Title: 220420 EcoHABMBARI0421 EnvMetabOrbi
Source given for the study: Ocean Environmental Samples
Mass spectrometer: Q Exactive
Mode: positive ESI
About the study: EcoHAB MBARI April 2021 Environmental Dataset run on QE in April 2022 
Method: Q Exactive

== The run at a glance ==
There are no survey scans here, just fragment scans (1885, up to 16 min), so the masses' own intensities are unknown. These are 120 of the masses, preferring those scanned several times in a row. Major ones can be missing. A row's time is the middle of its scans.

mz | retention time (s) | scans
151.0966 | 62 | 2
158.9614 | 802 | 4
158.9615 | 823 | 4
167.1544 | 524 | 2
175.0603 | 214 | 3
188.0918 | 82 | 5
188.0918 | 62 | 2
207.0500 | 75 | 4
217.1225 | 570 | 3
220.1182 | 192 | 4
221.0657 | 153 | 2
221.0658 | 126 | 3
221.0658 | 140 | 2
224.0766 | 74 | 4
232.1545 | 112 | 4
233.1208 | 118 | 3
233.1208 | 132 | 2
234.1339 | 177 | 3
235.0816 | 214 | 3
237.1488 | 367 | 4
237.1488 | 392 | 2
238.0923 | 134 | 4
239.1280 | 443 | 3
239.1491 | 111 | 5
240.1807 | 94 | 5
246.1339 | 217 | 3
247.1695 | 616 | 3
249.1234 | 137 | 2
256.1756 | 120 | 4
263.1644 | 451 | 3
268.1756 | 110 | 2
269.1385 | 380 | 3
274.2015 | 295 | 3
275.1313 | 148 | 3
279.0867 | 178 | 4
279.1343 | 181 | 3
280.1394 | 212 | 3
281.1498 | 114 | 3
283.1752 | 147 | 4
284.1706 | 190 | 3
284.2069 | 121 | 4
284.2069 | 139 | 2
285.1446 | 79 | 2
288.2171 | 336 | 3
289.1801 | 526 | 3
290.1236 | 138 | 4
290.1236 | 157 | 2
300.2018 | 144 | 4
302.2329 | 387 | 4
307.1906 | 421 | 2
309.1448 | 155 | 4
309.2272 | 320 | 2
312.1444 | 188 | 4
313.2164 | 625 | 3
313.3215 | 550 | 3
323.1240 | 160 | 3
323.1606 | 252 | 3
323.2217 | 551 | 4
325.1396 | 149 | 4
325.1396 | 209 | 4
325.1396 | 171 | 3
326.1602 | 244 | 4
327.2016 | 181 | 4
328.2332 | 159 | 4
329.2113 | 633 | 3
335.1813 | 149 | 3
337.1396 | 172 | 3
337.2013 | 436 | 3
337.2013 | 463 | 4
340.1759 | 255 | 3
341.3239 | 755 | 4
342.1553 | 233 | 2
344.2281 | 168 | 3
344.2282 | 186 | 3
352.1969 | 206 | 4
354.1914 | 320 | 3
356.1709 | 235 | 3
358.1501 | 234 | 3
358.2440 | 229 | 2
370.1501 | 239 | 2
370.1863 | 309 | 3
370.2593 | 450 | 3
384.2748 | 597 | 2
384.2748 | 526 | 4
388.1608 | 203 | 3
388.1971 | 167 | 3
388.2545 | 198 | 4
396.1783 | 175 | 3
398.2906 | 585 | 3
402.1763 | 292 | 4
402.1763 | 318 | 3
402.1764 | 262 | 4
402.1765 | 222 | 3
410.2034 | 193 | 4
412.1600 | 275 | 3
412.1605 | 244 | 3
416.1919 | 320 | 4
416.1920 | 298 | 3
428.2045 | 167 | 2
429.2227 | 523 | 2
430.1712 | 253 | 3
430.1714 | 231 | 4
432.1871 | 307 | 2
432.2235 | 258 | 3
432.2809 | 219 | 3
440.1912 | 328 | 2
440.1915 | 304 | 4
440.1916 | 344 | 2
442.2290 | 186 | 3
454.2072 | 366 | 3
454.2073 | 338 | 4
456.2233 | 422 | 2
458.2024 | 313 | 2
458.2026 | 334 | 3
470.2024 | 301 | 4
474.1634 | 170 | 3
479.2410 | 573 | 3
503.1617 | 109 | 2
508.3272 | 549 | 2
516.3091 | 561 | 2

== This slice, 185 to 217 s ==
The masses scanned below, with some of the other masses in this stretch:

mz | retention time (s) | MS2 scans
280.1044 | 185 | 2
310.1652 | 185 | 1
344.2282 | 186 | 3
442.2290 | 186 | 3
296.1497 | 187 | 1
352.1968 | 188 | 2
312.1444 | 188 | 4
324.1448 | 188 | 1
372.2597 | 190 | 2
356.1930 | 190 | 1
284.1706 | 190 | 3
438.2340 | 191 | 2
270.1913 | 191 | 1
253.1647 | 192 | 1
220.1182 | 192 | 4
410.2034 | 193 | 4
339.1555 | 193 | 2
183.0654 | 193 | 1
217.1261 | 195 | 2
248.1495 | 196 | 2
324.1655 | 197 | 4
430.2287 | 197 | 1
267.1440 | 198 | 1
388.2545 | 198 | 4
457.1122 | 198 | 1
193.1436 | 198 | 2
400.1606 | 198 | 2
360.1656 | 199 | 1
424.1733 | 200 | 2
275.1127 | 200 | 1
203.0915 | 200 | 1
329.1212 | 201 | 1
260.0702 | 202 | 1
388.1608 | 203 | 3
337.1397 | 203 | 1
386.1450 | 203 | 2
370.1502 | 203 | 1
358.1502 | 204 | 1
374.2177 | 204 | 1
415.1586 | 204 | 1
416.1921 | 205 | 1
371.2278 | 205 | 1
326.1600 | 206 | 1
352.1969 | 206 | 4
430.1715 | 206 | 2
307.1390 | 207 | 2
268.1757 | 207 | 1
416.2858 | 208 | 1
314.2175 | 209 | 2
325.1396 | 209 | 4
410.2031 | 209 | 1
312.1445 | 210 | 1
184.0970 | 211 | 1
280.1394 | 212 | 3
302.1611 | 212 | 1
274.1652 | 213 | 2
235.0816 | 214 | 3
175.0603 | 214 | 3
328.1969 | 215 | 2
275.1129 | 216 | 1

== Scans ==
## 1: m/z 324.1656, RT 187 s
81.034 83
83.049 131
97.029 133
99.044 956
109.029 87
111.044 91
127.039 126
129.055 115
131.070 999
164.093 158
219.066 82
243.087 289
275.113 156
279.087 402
Assigned ions: 131.070 C6H11O3+, 99.044 C5H7O2+. Likely formula C13H22O8 ([M+NH4]+, ion C13H26NO8+). Confidence 0.97.

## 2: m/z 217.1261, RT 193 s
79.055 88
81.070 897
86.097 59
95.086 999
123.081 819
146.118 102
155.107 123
Assigned product ions: 123.081 C8H11O+, 95.086 C7H11+, 81.070 C6H9+. Best ion formula, uncertain: C11H21O2S+. Confidence 0.80.

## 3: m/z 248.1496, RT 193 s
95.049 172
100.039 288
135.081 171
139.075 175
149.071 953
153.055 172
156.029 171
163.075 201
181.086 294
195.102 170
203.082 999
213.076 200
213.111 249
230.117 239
Best ion formula, uncertain: C11H22NO5+. This spectrum alone may not be enough to confirm it.

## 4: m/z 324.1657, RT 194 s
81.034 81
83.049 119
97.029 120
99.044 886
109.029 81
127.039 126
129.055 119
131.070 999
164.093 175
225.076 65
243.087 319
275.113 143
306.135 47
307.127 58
Assigned product ions: 131.070 C6H11O3+, 99.044 C5H7O2+. Likely formula C13H22O8 ([M+NH4]+, ion C13H26NO8+). Confidence 0.99.

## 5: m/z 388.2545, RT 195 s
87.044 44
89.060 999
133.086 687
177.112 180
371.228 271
Assigned product ions: 133.086 C6H13O3+, 89.060 C4H9O2+. Octaethylene glycol, OCCOCCOCCOCCOCCOCCOCCOCCO; C16H34O9, [M+NH4]+. No standard was run. Confidence 0.91. Likely class: Organooxygen compounds.
Ranked candidates for C16H34O9 [M+NH4]+: Octaethylene glycol, OCCOCCOCCOCCOCCOCCOCCOCCO (0.91); none of these (0.09)

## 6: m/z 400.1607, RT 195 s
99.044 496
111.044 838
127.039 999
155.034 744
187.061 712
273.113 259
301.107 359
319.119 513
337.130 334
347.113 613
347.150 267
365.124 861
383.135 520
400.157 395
Assigned product ions: 365.124 C18H21O8+, 127.039 C6H7O3+. Composition C18H26NO9+; not identified further. Confidence 1.00.

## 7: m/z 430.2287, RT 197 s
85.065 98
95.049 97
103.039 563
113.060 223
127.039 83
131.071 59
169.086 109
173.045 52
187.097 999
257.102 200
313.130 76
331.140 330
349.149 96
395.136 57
Candidate ion formulas, none certain: C17H36NO11+, score 0.63. Top candidate: [M+NH4]+ of C17H32O11. Under C17H36NO11+: assigned ions: 331.140 C15H23O8+, 187.097 C9H15O4+, 103.039 C4H7O3+.

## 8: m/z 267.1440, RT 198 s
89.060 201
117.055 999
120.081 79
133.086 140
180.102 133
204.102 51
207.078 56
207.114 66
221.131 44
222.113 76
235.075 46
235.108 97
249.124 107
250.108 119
Fragments: 133.086 C6H13O3+, 117.055 C5H9O3+, 89.060 C4H9O2+. Likely formula C11H22O7 ([M+H]+, ion C11H23O7+). Confidence 0.96. Likely class: Carboxylic acids and derivatives.
Ranked candidates for C11H22O7 [M+H]+: COC(=O)COCCOCCOCCOCCO (0.22); none of these (0.78)

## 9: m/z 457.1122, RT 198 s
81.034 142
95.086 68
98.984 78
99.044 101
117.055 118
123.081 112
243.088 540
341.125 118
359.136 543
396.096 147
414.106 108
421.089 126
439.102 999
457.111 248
Neutral losses: H2O (water) to 439.102, H3O4P (phosphoric acid) to 359.136. C17H21N4O9P, [M+H]+: flavin mononucleotide or an isomer (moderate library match). Cc1cc2nc3c(=O)[nH]c(=O)nc-3n(CC(O)C(O)C(O)COP(=O)(O)O)c2cc1C. Class: Nucleosides, nucleotides, and analogues / Flavin nucleotides.

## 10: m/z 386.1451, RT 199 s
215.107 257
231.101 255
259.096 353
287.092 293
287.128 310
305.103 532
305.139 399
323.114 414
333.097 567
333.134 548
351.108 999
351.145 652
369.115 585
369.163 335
Fragment formulas: 351.108 C17H19O8+, 333.097 C17H17O7+, 305.103 C16H17O6+, 259.096 C15H15O4+. Likely formula C17H20O9 ([M+NH4]+, ion C17H24NO9+). Confidence 0.94.

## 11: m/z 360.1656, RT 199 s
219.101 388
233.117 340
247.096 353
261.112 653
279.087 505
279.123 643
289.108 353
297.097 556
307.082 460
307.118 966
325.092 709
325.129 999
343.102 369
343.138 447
Fragment formulas: 325.129 C16H21O7+, 307.118 C16H19O6+. Composition C16H26NO8+; not identified further. Confidence 1.00.

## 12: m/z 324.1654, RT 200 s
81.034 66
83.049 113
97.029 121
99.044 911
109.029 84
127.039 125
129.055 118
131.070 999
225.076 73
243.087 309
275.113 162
Fragment formulas: 243.087 C11H15O6+, 131.070 C6H11O3+, 99.044 C5H7O2+. Likely formula C13H22O8 ([M+NH4]+, ion C13H26NO8+). Confidence 0.99.

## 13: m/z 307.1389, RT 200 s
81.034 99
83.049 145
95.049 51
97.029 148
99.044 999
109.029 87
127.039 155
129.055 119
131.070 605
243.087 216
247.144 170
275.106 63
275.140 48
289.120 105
Peaks explained: 243.087 C11H15O6+, 131.070 C6H11O3+, 127.039 C6H7O3+, 99.044 C5H7O2+. Composition C13H23O8+; not identified further. Confidence 1.00.

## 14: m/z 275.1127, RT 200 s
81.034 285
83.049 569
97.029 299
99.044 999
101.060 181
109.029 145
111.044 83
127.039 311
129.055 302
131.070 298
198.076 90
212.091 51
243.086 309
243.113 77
Fragments: 127.039 C6H7O3+, 99.044 C5H7O2+, 83.049 C5H7O+. Composition C12H19O7+; not identified further. Confidence 0.99.

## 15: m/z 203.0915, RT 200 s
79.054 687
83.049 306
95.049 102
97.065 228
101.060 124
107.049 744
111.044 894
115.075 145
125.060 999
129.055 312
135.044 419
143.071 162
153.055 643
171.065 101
Composition C9H15O5+; not identified further. Confidence 1.00.

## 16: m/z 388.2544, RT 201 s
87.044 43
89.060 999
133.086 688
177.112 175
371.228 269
Assigned product ions: 371.228 C16H35O9+, 177.112 C8H17O4+, 133.086 C6H13O3+, 89.060 C4H9O2+, 87.044 C4H7O2+. Octaethylene glycol, OCCOCCOCCOCCOCCOCCOCCOCCO; C16H34O9, [M+NH4]+. No standard was run. Confidence 0.91. Likely class: Organooxygen compounds.
Ranked candidates for C16H34O9 [M+NH4]+: Octaethylene glycol, OCCOCCOCCOCCOCCOCCOCCOCCO (0.91); none of these (0.09)

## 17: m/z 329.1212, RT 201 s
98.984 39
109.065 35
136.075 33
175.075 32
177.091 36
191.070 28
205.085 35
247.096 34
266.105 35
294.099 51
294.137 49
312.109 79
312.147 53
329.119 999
Composition C13H22NaO8+; not identified further. This ion alone may not settle the call.

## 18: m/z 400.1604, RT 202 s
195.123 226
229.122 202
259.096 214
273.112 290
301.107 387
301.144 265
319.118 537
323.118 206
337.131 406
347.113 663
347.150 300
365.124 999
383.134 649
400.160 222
Fragments: 383.134 C18H23O9+, 365.124 C18H21O8+, 347.113 C18H19O7+, 319.118 C17H19O6+, 301.107 C17H17O5+, 273.112 C16H17O4+. Likely formula C18H22O9 ([M+NH4]+, ion C18H26NO9+). Confidence 0.96.

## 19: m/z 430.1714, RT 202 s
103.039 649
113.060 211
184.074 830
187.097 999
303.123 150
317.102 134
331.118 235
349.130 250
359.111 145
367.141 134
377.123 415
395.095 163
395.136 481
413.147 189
Candidate ion formulas, none certain: C19H28NO10+, score 0.72. Under C19H28NO10+: assigned product ions: 377.123 C19H21O8+, 187.097 C9H15O4+, 103.039 C4H7O3+.

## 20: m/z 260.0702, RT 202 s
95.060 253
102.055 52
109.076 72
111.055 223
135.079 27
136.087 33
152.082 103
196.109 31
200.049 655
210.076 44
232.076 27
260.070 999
Assigned product ions: 200.049 C7H10N3O2S+, 152.082 C7H10N3O+, 111.055 C5H7N2O+, 95.060 C5H7N2+. Likely formula C9H13N3O4S ([M+H]+, ion C9H14N3O4S+). Confidence 0.94. Likely class: Carboxylic acids and derivatives.

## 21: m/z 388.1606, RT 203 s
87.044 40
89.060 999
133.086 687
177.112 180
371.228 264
Likely formula C17H22O9 ([M+NH4]+, ion C17H26NO9+). Confidence 0.87.

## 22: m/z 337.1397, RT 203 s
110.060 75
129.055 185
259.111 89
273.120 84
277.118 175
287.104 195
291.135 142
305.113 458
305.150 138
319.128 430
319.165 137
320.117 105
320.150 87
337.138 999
Assigned ions: 305.113 C15H17N2O5+, 287.104 C15H15N2O4+. Composition C16H21N2O6+; not identified further. Confidence 0.95.

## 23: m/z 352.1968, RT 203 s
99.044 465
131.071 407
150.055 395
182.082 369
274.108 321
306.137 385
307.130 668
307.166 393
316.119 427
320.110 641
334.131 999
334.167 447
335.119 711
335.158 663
By mass alone: 131.071 C6H11O3+, 99.044 C5H7O2+.

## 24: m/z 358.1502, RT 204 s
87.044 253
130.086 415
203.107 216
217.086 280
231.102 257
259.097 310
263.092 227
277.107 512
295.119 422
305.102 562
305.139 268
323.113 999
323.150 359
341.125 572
Peaks explained: 323.113 C16H19O7+, 305.102 C16H17O6+. Composition C16H24NO8+; not identified further. Confidence 1.00.

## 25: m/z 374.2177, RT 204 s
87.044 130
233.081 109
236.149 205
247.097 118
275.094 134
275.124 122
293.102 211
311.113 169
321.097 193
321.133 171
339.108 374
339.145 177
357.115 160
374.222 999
By mass alone: 87.044 C4H7O2+.

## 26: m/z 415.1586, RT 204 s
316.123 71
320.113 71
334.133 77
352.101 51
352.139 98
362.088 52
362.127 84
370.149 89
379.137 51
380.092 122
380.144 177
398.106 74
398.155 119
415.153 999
Neutral losses: 2 H2O to 379.137.

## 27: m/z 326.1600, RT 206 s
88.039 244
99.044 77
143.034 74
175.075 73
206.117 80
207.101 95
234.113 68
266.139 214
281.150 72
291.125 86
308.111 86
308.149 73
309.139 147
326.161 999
Fragments: 266.139 C14H20NO4+, 88.039 C3H6NO2+. Composition C16H24NO6+; not identified further. Confidence 0.99.

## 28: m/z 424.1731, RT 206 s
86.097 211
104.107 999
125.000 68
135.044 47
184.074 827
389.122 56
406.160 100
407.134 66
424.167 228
Assigned ions: 184.074 C5H15NO4P+, 104.107 C5H14NO+. Best ion formula, uncertain: C17H31NO9P+. Confidence 0.74. Likely class: Glycerophospholipids.

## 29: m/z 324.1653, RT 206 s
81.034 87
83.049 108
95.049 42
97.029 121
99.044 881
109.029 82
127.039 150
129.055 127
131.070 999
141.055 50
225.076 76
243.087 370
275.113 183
Fragment formulas: 275.113 C12H19O7+, 243.087 C11H15O6+, 131.070 C6H11O3+, 129.055 C6H9O3+, 127.039 C6H7O3+, 99.044 C5H7O2+. Likely formula C13H22O8 ([M+NH4]+, ion C13H26NO8+). Confidence 0.99.

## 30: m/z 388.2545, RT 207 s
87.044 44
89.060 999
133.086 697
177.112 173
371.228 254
Fragment formulas: 371.228 C16H35O9+, 177.112 C8H17O4+, 133.086 C6H13O3+, 89.060 C4H9O2+, 87.044 C4H7O2+. Octaethylene glycol, OCCOCCOCCOCCOCCOCCOCCOCCO; C16H34O9, [M+NH4]+. No standard was run. Confidence 0.91. Likely class: Organooxygen compounds.
Ranked candidates for C16H34O9 [M+NH4]+: Octaethylene glycol, OCCOCCOCCOCCOCCOCCOCCOCCO (0.91); none of these (0.09)

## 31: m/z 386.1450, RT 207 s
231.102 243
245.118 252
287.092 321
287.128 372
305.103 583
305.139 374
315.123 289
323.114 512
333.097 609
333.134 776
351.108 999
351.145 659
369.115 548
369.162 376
Peaks explained: 351.108 C17H19O8+, 333.097 C17H17O7+, 305.103 C16H17O6+. Likely formula C17H20O9 ([M+NH4]+, ion C17H24NO9+). Confidence 0.95.

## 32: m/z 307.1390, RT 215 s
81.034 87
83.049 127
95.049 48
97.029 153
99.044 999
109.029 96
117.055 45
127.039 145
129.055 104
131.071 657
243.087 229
Assigned ions: 243.087 C11H15O6+, 131.071 C6H11O3+, 99.044 C5H7O2+, 97.029 C5H5O2+. Composition C13H23O8+; not identified further. Confidence 1.00.

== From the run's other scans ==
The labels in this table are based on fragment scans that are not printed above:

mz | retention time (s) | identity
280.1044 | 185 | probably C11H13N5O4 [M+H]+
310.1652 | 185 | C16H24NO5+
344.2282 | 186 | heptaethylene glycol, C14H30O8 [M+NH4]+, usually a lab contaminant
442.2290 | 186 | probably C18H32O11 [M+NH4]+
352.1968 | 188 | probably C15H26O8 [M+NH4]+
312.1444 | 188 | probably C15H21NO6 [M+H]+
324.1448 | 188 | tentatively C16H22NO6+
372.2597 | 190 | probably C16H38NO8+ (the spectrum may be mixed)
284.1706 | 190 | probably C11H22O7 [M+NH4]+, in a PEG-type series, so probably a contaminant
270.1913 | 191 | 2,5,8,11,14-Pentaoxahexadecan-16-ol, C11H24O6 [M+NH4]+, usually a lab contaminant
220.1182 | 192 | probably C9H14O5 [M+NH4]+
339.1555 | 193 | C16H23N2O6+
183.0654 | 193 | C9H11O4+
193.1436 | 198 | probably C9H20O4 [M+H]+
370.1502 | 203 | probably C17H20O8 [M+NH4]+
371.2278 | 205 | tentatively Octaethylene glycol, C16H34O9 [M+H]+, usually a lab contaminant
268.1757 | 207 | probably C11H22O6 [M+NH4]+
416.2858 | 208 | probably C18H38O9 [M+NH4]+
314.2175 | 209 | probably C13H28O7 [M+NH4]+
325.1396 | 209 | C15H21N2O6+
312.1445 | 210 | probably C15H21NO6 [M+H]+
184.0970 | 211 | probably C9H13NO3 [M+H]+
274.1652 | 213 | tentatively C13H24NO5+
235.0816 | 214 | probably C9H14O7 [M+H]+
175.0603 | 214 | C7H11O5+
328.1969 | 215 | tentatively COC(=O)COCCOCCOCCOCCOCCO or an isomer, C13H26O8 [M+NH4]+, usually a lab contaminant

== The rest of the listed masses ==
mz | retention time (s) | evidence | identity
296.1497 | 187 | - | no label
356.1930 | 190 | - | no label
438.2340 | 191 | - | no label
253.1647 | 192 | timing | probably [M+H]+ of the molecule that gives 270.1913 (2,5,8,11,14-Pentaoxahexadecan-16-ol), usually a lab contaminant
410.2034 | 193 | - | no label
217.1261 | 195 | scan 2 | tentatively C11H21O2S+
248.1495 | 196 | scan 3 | tentatively C11H22NO5+
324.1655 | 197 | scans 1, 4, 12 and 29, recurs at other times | probably C13H22O8 [M+NH4]+ (perhaps background, or a peak's tail)
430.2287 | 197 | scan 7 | no label
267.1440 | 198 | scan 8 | probably C11H22O7 [M+H]+
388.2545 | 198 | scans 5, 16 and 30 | Octaethylene glycol, C16H34O9 [M+NH4]+, usually a lab contaminant
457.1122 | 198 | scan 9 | tentatively flavin mononucleotide or an isomer, C17H21N4O9P [M+H]+
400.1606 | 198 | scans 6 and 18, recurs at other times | probably C18H22O9 [M+NH4]+ (perhaps background, or a peak's tail)
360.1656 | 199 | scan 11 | C16H26NO8+
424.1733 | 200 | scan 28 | tentatively C17H31NO9P+
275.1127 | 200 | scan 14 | C12H19O7+
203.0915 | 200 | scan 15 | C9H15O5+
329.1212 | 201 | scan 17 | probably C13H22NaO8+
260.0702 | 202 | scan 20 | probably C9H13N3O4S [M+H]+
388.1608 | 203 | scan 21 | probably C17H22O9 [M+NH4]+
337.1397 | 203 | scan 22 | C16H21N2O6+
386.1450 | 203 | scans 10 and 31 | probably C17H20O9 [M+NH4]+
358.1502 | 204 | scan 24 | C16H24NO8+
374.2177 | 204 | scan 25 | no label
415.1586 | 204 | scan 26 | no label
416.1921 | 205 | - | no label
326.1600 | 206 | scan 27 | C16H24NO6+
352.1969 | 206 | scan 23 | no label
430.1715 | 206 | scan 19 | no label
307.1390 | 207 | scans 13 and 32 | C13H23O8+
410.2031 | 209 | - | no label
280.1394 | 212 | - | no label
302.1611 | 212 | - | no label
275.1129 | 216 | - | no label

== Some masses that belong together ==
- At 191 s, 2 masses probably come from one molecule, 2,5,8,11,14-Pentaoxahexadecan-16-ol (C11H24O6), usually a lab contaminant: 270.1913 [M+NH4]+ and 253.1647 [M+H]+.